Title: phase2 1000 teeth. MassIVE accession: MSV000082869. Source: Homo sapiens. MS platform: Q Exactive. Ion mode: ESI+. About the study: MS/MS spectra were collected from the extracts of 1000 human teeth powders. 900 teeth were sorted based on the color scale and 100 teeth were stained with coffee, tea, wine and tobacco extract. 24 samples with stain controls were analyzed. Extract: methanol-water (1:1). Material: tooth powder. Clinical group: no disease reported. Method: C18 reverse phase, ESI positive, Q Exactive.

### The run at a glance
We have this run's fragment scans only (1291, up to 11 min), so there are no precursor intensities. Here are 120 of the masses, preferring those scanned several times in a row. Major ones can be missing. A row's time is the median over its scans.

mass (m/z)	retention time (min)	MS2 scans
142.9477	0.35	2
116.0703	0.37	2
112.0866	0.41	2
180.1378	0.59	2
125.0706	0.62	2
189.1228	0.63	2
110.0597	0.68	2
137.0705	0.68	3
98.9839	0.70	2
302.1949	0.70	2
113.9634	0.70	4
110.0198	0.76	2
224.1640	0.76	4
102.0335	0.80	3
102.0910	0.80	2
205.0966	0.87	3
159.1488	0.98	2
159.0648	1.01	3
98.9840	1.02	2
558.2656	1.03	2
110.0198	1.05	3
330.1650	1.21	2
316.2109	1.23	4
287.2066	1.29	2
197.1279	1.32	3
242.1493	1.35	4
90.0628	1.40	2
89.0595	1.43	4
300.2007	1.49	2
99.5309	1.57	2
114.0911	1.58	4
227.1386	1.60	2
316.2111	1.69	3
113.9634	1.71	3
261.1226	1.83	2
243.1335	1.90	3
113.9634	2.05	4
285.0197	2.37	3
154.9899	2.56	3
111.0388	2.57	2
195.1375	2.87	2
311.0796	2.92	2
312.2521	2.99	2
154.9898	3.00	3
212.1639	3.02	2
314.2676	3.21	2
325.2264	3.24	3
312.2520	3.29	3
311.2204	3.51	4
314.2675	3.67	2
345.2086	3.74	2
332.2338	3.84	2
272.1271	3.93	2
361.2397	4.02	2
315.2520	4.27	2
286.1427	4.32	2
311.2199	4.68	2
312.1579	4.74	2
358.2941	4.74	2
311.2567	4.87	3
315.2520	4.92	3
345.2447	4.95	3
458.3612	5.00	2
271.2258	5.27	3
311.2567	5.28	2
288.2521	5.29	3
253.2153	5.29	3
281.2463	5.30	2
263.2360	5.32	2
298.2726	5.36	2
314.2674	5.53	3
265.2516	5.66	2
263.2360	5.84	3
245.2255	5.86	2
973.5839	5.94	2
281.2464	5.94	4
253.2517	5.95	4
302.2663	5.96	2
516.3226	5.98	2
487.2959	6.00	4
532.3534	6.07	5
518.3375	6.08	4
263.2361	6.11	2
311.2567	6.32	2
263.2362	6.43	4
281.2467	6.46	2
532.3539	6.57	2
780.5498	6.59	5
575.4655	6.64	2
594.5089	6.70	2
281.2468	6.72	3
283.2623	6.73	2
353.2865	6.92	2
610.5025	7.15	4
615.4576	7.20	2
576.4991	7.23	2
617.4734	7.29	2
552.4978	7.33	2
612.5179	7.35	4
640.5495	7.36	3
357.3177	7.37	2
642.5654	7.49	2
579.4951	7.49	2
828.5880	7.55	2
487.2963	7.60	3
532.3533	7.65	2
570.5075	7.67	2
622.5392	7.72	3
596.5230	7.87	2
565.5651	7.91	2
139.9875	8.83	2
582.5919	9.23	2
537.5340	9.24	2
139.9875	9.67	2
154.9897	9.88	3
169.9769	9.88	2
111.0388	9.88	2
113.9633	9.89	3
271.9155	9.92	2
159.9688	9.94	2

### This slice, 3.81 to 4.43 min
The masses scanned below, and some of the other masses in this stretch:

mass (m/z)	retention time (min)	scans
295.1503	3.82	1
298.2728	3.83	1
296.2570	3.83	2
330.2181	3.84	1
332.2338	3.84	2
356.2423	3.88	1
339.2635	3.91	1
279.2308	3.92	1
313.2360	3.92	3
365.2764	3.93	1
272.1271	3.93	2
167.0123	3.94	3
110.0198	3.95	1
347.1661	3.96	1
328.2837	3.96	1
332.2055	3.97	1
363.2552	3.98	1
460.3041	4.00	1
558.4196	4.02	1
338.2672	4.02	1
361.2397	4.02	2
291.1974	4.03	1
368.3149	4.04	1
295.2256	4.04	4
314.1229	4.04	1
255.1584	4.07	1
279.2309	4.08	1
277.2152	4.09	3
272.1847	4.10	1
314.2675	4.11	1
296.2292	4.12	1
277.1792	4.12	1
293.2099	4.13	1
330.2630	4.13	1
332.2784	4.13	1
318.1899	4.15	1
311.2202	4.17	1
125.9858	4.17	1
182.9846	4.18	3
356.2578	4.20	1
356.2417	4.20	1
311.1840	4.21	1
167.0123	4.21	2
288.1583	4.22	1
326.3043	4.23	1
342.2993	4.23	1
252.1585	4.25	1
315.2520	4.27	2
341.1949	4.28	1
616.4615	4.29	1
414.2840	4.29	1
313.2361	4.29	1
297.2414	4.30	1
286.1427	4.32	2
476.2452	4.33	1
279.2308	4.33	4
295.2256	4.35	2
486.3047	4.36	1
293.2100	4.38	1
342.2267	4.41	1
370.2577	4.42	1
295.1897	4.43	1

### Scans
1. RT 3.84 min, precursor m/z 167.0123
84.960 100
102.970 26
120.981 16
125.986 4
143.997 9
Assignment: Reads as inorganic or metal-containing ion. (p = 0.80)

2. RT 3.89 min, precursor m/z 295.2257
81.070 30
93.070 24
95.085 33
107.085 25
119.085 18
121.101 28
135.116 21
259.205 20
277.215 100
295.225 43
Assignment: The ion is C18H31O3+. (p = 1.00).
Peak assignments: 81.070: C6H9+ | 93.070: C7H9+ | 95.085: C7H11+ | 107.085: C8H11+ | 119.085: C9H11+ | 135.116: C10H15+ | 259.205: C18H27O+ (loss of 2 H2O) | 277.215: C18H29O2+ (loss of H2O) | 295.225: C18H31O3+ precursor

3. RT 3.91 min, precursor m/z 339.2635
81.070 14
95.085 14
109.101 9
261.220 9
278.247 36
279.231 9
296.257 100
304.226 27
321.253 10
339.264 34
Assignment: Ion C19H35N2O3+, likely [M+H]+ of C19H34N2O3; structure open. (p = 0.82).
Possible structures for C19H34N2O3 [M+H]+ (probability): 9-(carbamoylamino)octadeca-10,12-dienoic acid, CCCCCC=CC=CC(CCCCCCCC(=O)O)NC(N)=O, p=28% | NC(=O)NCCCCCC=CCC=CCCCCCCCC(=O)O (in silico), p=11% | other, p=61%
Peak assignments: 81.070: C6H9+ | 95.085: C7H11+ | 109.101: C8H13+ | 261.220: C18H29O+ (loss of CH6N2O2) | 278.247: C18H32NO+ (loss of CH3NO2) | 279.231: C18H31O2+ (loss of CH4N2O) | 296.257: C18H34NO2+ (loss of HNCO) | 304.226: C19H30NO2+ (loss of H2O + NH3) | 321.253: C19H33N2O2+ (loss of H2O) | 339.264: C19H35N2O3+ precursor

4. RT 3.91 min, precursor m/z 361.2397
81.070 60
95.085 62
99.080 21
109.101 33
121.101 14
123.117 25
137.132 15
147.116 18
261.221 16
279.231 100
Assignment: Formula candidates: C19H37O4S+ 0.66. The first would be C19H36O4S as [M+H]+. Assuming C19H37O4S+: assigned product ions: 279.231 C18H31O2+, 261.221 C18H29O+, 147.116 C11H15+, 137.132 C10H17+, 109.101 C8H13+, 99.080 C6H11O+, 95.085 C7H11+, 81.070 C6H9+.

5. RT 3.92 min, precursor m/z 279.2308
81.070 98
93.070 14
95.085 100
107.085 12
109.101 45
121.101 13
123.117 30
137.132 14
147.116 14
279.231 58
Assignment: [M+H]+ of FA 18:3, C18H30O2; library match, given at the level the spectrum supports.
Peak assignments: 81.070: C6H9+ | 93.070: C7H9+ | 95.085: C7H11+ | 107.085: C8H11+ | 109.101: C8H13+ | 137.132: C10H17+ | 147.116: C11H15+ | 279.231: C18H31O2+ precursor

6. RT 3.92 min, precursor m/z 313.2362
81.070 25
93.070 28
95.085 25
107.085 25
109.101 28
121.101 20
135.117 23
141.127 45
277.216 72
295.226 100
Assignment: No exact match. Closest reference: FA 18:2;O3 ([M+H-H2O]+ 311.2217), shifted by +2.0157 (+H2). That gives C18H33O4+. The link is tentative.
Peak assignments: 81.070: C6H9+ | 93.070: C7H9+ | 95.085: C7H11+ | 107.085: C8H11+ | 109.101: C8H13+ | 135.117: C10H15+ | 277.216: C18H29O2+ (loss of 2 H2O) | 295.226: C18H31O3+ (loss of H2O)

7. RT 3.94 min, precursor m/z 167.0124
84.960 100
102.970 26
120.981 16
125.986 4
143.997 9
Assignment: Reads as inorganic or metal-containing ion. (p = 0.80)

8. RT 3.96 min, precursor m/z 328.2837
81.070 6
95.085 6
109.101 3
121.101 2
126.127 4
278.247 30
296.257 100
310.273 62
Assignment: The ion is C19H38NO3+. (p = 1.00).
Possible structures for C19H37NO3 [M+H]+ (probability): methyl 12-(5-hydroxy-6-methylpiperidin-2-yl)dodecanoate, COC(=O)CCCCCCCCCCCC1CCC(O)C(C)N1, p=8% | CCCCCCC(O)CC1NC1CCCCCCCC(=O)OC, p=3% | other, p=89%
Peak assignments: 81.070: C6H9+ | 95.085: C7H11+ | 126.127: C8H16N+ | 278.247: C18H32NO+ | 296.257: C18H34NO2+ (loss of CH4O) | 310.273: C19H36NO2+ (loss of H2O)

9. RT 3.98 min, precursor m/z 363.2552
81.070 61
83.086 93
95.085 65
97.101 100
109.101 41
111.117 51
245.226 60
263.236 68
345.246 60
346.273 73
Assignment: Losses from the precursor: H2O to 345.246. Small ions: 111.117 C8H15+, 109.101 C8H13+, 97.101 C7H13+, 95.085 C7H11+, 83.086 C6H11+, 81.070 C6H9+.

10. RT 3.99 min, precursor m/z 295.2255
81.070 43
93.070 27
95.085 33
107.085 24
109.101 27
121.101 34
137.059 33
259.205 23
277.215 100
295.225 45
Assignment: The ion is C18H31O3+. (p = 0.99).
Peak assignments: 81.070: C6H9+ | 93.070: C7H9+ | 95.085: C7H11+ | 107.085: C8H11+ | 109.101: C8H13+ | 137.059: C8H9O2+ | 259.205: C18H27O+ (loss of 2 H2O) | 277.215: C18H29O2+ (loss of H2O) | 295.225: C18H31O3+ precursor

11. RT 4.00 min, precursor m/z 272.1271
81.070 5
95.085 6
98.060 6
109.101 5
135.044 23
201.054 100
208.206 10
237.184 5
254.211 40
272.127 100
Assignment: The ion is C16H18NO3+. (p = 1.00).
Peak assignments: 81.070: C6H9+ | 95.085: C7H11+ | 98.060: C5H8NO+ | 109.101: C8H13+ | 135.044: C8H7O2+ | 201.054: C12H9O3+ (loss of C4H9N) | 272.127: C16H18NO3+ precursor

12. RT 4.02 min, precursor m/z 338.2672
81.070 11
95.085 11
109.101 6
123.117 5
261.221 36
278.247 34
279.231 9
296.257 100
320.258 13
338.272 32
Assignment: The ion is C20H36NO3+. (p = 0.99).
Possible structures for C20H35NO3 [M+H]+ (probability): 2-acetamidooctadeca-9,12-dienoic acid, CCCCCC=CCC=CCCCCCCC(NC(C)=O)C(=O)O, p=25% | [(2S,3R,11E)-2-acetamidohexadeca-11,15-dien-3-yl] acetate, C=CCCC=CCCCCCCCC(OC(C)=O)C(C)NC(C)=O, p=12% | CC(=O)NCCCCCC=CCC=CCCCCCCCC(=O)O (in silico), p=3% | other, p=60%
Peak assignments: 81.070: C6H9+ | 95.085: C7H11+ | 109.101: C8H13+ | 261.221: C18H29O+ (loss of C2H7NO2) | 278.247: C18H32NO+ (loss of C2H4O2) | 279.231: C18H31O2+ (loss of C2H5NO) | 296.257: C18H34NO2+ (loss of C2H2O) | 320.258: C20H34NO2+ (loss of H2O) | 338.272: C20H36NO3+ precursor

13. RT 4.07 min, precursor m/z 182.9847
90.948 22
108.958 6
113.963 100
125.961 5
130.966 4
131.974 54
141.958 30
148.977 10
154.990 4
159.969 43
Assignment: Reads as inorganic or metal-containing ion. (p = 0.80)

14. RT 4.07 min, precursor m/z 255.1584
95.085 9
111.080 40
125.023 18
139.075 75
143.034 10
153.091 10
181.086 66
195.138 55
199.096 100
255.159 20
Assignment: The ion is C14H23O4+. (p = 0.99).
Peak assignments: 95.085: C7H11+ | 111.080: C7H11O+ | 125.023: C6H5O3+ | 139.075: C8H11O2+ | 143.034: C6H7O4+ | 153.091: C9H13O2+ | 181.086: C10H13O3+ (loss of C4H10O) | 195.138: C12H19O2+ (loss of C2H4O2) | 199.096: C10H15O4+ (loss of C4H8) | 255.159: C14H23O4+ precursor

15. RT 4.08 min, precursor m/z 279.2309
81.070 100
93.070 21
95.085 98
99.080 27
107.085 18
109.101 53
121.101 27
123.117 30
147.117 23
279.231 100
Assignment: The ion is C18H31O2+. Possibly formed in the source. (p = 1.00).
Peak assignments: 81.070: C6H9+ | 93.070: C7H9+ | 95.085: C7H11+ | 99.080: C6H11O+ | 107.085: C8H11+ | 109.101: C8H13+ | 147.117: C11H15+ | 279.231: C18H31O2+ precursor

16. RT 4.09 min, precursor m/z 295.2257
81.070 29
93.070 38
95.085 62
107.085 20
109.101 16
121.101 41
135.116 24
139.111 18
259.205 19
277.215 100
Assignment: The ion is C18H31O3+. (p = 1.00).
Peak assignments: 81.070: C6H9+ | 93.070: C7H9+ | 95.085: C7H11+ | 107.085: C8H11+ | 109.101: C8H13+ | 135.116: C10H15+ | 139.111: C9H15O+ | 259.205: C18H27O+ (loss of 2 H2O) | 277.215: C18H29O2+ (loss of H2O)

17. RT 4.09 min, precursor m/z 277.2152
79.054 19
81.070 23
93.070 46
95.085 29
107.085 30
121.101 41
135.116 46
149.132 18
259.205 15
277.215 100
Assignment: The ion is C18H29O2+. (p = 1.00).
Peak assignments: 79.054: C6H7+ | 81.070: C6H9+ | 93.070: C7H9+ | 95.085: C7H11+ | 107.085: C8H11+ | 135.116: C10H15+ | 149.132: C11H17+ | 259.205: C18H27O+ (loss of H2O) | 277.215: C18H29O2+ precursor

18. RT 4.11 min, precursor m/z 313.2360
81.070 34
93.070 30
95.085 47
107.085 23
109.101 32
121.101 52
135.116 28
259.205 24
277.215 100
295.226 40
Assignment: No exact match. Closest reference: FA 18:2;O3 ([M+H-H2O]+ 311.2217), shifted by +2.0157 (+H2). Ion formula C18H33O4+. Suggests two more hydrogens (a reduced form). The scaffold is a hypothesis.
Peak assignments: 81.070: C6H9+ | 93.070: C7H9+ | 95.085: C7H11+ | 107.085: C8H11+ | 109.101: C8H13+ | 135.116: C10H15+ | 259.205: C18H27O+ (loss of 3 H2O) | 277.215: C18H29O2+ (loss of 2 H2O) | 295.226: C18H31O3+ (loss of H2O)

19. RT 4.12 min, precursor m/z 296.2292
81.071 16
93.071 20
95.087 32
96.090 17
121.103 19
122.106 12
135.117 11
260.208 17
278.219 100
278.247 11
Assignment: The ion is C18H31O3+. What was isolated is the M+1 isotope of that ion.

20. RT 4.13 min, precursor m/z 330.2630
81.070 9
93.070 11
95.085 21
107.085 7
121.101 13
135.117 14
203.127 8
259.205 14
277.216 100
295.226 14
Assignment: Ion C18H36NO4+, likely [M+NH4]+ of C18H32O4; structure open. (p = 0.90).
Peak assignments: 81.070: C6H9+ | 93.070: C7H9+ | 95.085: C7H11+ | 107.085: C8H11+ | 135.117: C10H15+ | 203.127: C10H19O4+ | 259.205: C18H27O+ | 277.216: C18H29O2+ (loss of 2 H2O + NH3) | 295.226: C18H31O3+ (loss of H2O + NH3)

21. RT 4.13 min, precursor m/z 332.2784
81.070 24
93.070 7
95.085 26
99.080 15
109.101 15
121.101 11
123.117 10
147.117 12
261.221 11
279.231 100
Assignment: Ion C18H38NO4+, likely [M+NH4]+ of C18H34O4; structure open. (p = 0.94).
Peak assignments: 81.070: C6H9+ | 93.070: C7H9+ | 95.085: C7H11+ | 99.080: C6H11O+ | 109.101: C8H13+ | 147.117: C11H15+ | 261.221: C18H29O+ | 279.231: C18H31O2+ (loss of 2 H2O + NH3)

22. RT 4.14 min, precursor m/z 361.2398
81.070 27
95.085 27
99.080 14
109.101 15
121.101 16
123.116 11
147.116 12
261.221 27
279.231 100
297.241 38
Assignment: Formula candidates: C19H37O4S+ 0.32. Small ions: 147.116 C11H15+, 109.101 C8H13+, 99.080 C6H11O+, 95.085 C7H11+, 81.070 C6H9+.

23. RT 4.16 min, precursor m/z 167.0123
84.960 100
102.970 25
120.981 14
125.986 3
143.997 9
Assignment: Reads as inorganic or metal-containing ion. (p = 0.80)

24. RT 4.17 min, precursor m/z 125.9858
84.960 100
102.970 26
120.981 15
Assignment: Reads as calcium adduct ion (CaC3H4NO2+). (p = 0.65)

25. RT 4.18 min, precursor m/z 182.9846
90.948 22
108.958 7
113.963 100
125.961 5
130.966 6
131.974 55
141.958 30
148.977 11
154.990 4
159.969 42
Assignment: Reads as inorganic or metal-containing ion. (p = 0.80)

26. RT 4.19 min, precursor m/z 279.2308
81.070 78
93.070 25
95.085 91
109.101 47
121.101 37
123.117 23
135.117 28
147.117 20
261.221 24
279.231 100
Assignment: The ion is C18H31O2+. (p = 1.00). Class: Fatty Acyls. Possibly formed in the source.
Peak assignments: 81.070: C6H9+ | 93.070: C7H9+ | 95.085: C7H11+ | 109.101: C8H13+ | 135.117: C10H15+ | 147.117: C11H15+ | 261.221: C18H29O+ (loss of H2O) | 279.231: C18H31O2+ precursor

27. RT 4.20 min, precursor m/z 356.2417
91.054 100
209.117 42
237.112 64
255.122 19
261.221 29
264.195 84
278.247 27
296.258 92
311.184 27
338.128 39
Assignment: The ion is C19H34NO5+. A better scan would help confirm this. (p = 0.91).
Peak assignments: 91.054: C7H7+ | 209.117: C12H17O3+ | 255.122: C13H19O5+ | 261.221: C18H29O+ (loss of CH5NO4) | 264.195: C16H26NO2+ (loss of C3H8O3) | 278.247: C18H32NO+ (loss of CH2O4) | 311.184: C17H27O5+ (loss of C2H7N)

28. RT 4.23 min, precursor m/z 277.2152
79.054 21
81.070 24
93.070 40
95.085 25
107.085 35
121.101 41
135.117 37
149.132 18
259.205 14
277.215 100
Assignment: The ion is C18H29O2+. (p = 1.00).
Peak assignments: 79.054: C6H7+ | 81.070: C6H9+ | 93.070: C7H9+ | 95.085: C7H11+ | 107.085: C8H11+ | 135.117: C10H15+ | 149.132: C11H17+ | 259.205: C18H27O+ (loss of H2O) | 277.215: C18H29O2+ precursor

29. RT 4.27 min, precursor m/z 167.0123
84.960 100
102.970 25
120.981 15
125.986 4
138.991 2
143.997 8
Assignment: Reads as inorganic or metal-containing ion. (p = 0.80)

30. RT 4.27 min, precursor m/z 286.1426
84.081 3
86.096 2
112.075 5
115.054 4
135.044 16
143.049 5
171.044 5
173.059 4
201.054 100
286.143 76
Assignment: Level 2: Piperine | C17H19NO3 | [M+H]+ | O=C(C=CC=Cc1ccc2c(c1)OCO2)N1CCCCC1.
Peak assignments: 84.081: C5H10N+ tetrahydropyridinium (piperidine type) | 86.096: C5H12N+ from *N1CCCCC1 | 112.075: C6H10NO+ from *C(=O)N1CCCCC1 | 115.054: C9H7+ | 135.044: C8H7O2+ | 143.049: C10H7O+ | 171.044: C11H7O2+ | 173.059: C11H9O2+ from *C=CC=Cc1ccc2c(c1)OCO2 | 201.054: C12H9O3+ from *C(=O)C=CC=Cc1ccc2c(c1)OCO2 | 286.143: C17H20NO3+ precursor

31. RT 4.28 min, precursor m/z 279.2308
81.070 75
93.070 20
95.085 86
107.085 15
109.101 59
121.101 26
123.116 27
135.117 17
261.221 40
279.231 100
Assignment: The ion is C18H31O2+. (p = 1.00).
Peak assignments: 81.070: C6H9+ | 93.070: C7H9+ | 95.085: C7H11+ | 107.085: C8H11+ | 109.101: C8H13+ | 135.117: C10H15+ | 261.221: C18H29O+ (loss of H2O) | 279.231: C18H31O2+ precursor

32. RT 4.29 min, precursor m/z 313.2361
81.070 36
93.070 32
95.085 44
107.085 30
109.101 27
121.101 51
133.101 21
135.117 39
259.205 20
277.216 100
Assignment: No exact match. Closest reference: FA 18:2;O3 ([M+H-H2O]+ 311.2217), shifted by +2.0157 (+H2). That gives C18H33O4+. Reads as two more hydrogens (a reduced form). The link is tentative.
Peak assignments: 81.070: C6H9+ | 93.070: C7H9+ | 95.085: C7H11+ | 107.085: C8H11+ | 109.101: C8H13+ | 133.101: C10H13+ | 135.117: C10H15+ | 259.205: C18H27O+ (loss of 3 H2O) | 277.216: C18H29O2+ (loss of 2 H2O)

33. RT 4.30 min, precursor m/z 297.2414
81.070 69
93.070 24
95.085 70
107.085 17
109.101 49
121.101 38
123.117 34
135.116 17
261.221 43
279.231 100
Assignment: The ion is C18H33O3+. (p = 1.00).
Peak assignments: 81.070: C6H9+ | 93.070: C7H9+ | 95.085: C7H11+ | 107.085: C8H11+ | 109.101: C8H13+ | 135.116: C10H15+ | 261.221: C18H29O+ (loss of 2 H2O) | 279.231: C18H31O2+ (loss of H2O)

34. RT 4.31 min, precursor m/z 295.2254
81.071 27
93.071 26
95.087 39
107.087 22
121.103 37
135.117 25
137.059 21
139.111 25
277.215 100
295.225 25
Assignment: Ion C18H31O3+, likely [M+H]+ of C18H30O3; structure open. (p = 0.76).
Peak assignments: 135.117: C10H15+ | 137.059: C8H9O2+ | 139.111: C9H15O+ | 277.215: C18H29O2+ (loss of H2O) | 295.225: C18H31O3+ precursor

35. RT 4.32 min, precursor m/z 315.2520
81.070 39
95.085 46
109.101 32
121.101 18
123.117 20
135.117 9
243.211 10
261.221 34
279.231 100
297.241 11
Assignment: Ion C18H35O4+, likely [M+H]+ of C18H34O4; structure open. (p = 0.82).
Possible structures for C18H34O4 [M+H]+ (probability): 18-hydroxy-(9,10)-epoxy-octadecanoate, O=C(O)CCCCCCCC1OC1CCCCCCCCO, p=10% | other, p=90%
Peak assignments: 81.070: C6H9+ | 95.085: C7H11+ | 109.101: C8H13+ | 135.117: C10H15+ | 243.211: C18H27+ | 261.221: C18H29O+ (loss of 3 H2O) | 279.231: C18H31O2+ (loss of 2 H2O) | 297.241: C18H33O3+ (loss of H2O)

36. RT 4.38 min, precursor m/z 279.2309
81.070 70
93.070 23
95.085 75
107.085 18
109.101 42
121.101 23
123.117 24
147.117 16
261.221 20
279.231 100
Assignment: The ion is C18H31O2+. (p = 1.00).
Peak assignments: 81.070: C6H9+ | 93.070: C7H9+ | 95.085: C7H11+ | 107.085: C8H11+ | 109.101: C8H13+ | 147.117: C11H15+ | 261.221: C18H29O+ (loss of H2O) | 279.231: C18H31O2+ precursor

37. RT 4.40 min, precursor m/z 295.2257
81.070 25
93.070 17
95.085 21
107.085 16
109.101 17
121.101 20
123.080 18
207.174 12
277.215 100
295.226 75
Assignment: The ion is C18H31O3+. (p = 1.00).
Peak assignments: 81.070: C6H9+ | 93.070: C7H9+ | 95.085: C7H11+ | 107.085: C8H11+ | 109.101: C8H13+ | 123.080: C8H11O+ | 207.174: C14H23O+ (loss of C4H8O2) | 277.215: C18H29O2+ (loss of H2O) | 295.226: C18H31O3+ precursor

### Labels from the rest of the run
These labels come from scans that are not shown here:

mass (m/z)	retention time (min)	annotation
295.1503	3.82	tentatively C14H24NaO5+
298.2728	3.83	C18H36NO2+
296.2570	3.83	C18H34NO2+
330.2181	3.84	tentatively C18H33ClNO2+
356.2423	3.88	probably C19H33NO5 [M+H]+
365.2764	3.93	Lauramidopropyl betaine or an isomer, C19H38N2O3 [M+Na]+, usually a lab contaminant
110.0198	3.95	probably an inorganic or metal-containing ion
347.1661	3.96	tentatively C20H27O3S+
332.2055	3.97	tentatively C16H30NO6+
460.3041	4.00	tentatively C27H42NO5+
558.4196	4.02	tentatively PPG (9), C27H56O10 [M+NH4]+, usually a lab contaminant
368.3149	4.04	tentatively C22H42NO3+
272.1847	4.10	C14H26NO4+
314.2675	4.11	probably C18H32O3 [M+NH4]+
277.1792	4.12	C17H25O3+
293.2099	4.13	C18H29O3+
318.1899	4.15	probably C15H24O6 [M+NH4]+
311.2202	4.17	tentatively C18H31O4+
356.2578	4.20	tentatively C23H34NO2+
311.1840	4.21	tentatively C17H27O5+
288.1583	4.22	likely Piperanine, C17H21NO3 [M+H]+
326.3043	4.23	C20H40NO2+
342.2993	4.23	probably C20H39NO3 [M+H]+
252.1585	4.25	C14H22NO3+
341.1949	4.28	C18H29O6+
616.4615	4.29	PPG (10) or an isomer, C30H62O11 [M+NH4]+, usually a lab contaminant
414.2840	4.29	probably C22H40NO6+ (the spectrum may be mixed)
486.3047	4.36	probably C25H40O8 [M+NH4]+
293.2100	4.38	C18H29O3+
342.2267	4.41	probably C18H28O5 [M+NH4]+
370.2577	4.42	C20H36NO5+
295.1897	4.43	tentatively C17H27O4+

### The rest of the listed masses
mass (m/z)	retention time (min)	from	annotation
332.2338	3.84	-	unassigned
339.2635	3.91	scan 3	probably C19H34N2O3 [M+H]+
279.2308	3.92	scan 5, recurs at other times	putatively FA 18:3, C18H30O2 [M+H]+ (perhaps background, or a peak's tail)
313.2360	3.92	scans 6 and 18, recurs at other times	C18H33O4+ (perhaps background, or a peak's tail)
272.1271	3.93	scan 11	C16H18NO3+
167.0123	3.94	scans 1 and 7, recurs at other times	probably an inorganic or metal-containing ion (perhaps background, or a peak's tail)
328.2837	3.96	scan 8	C19H38NO3+
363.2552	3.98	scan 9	unassigned
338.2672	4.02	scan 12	C20H36NO3+
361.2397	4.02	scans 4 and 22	unassigned
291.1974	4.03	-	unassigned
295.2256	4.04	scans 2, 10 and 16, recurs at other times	C18H31O3+ (perhaps background, or a peak's tail)
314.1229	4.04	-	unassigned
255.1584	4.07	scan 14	C14H23O4+
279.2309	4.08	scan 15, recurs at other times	C18H31O2+ (perhaps background, or a peak's tail)
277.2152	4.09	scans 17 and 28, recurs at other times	C18H29O2+ (perhaps background, or a peak's tail)
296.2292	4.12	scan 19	perhaps an isotope peak of C18H31O3+
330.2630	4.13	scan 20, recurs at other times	probably C18H32O4 [M+NH4]+ (perhaps background, or a peak's tail)
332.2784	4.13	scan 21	probably C18H34O4 [M+NH4]+
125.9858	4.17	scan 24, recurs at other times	probably a calcium adduct ion (perhaps background, or a peak's tail)
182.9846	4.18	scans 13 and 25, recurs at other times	probably an inorganic or metal-containing ion (perhaps background, or a peak's tail)
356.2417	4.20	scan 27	probably C19H34NO5+
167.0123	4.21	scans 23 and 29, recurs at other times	probably an inorganic or metal-containing ion (perhaps background, or a peak's tail)
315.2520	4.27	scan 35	probably C18H34O4 [M+H]+
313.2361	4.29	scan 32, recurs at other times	C18H33O4+ (perhaps background, or a peak's tail)
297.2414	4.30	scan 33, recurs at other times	C18H33O3+ (perhaps background, or a peak's tail)
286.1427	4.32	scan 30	putatively Piperine, C17H19NO3 [M+H]+
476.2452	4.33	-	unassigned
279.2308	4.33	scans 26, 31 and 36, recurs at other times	C18H31O2+ (perhaps background, or a peak's tail)
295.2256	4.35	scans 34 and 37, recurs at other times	probably C18H30O3 [M+H]+ (perhaps background, or a peak's tail)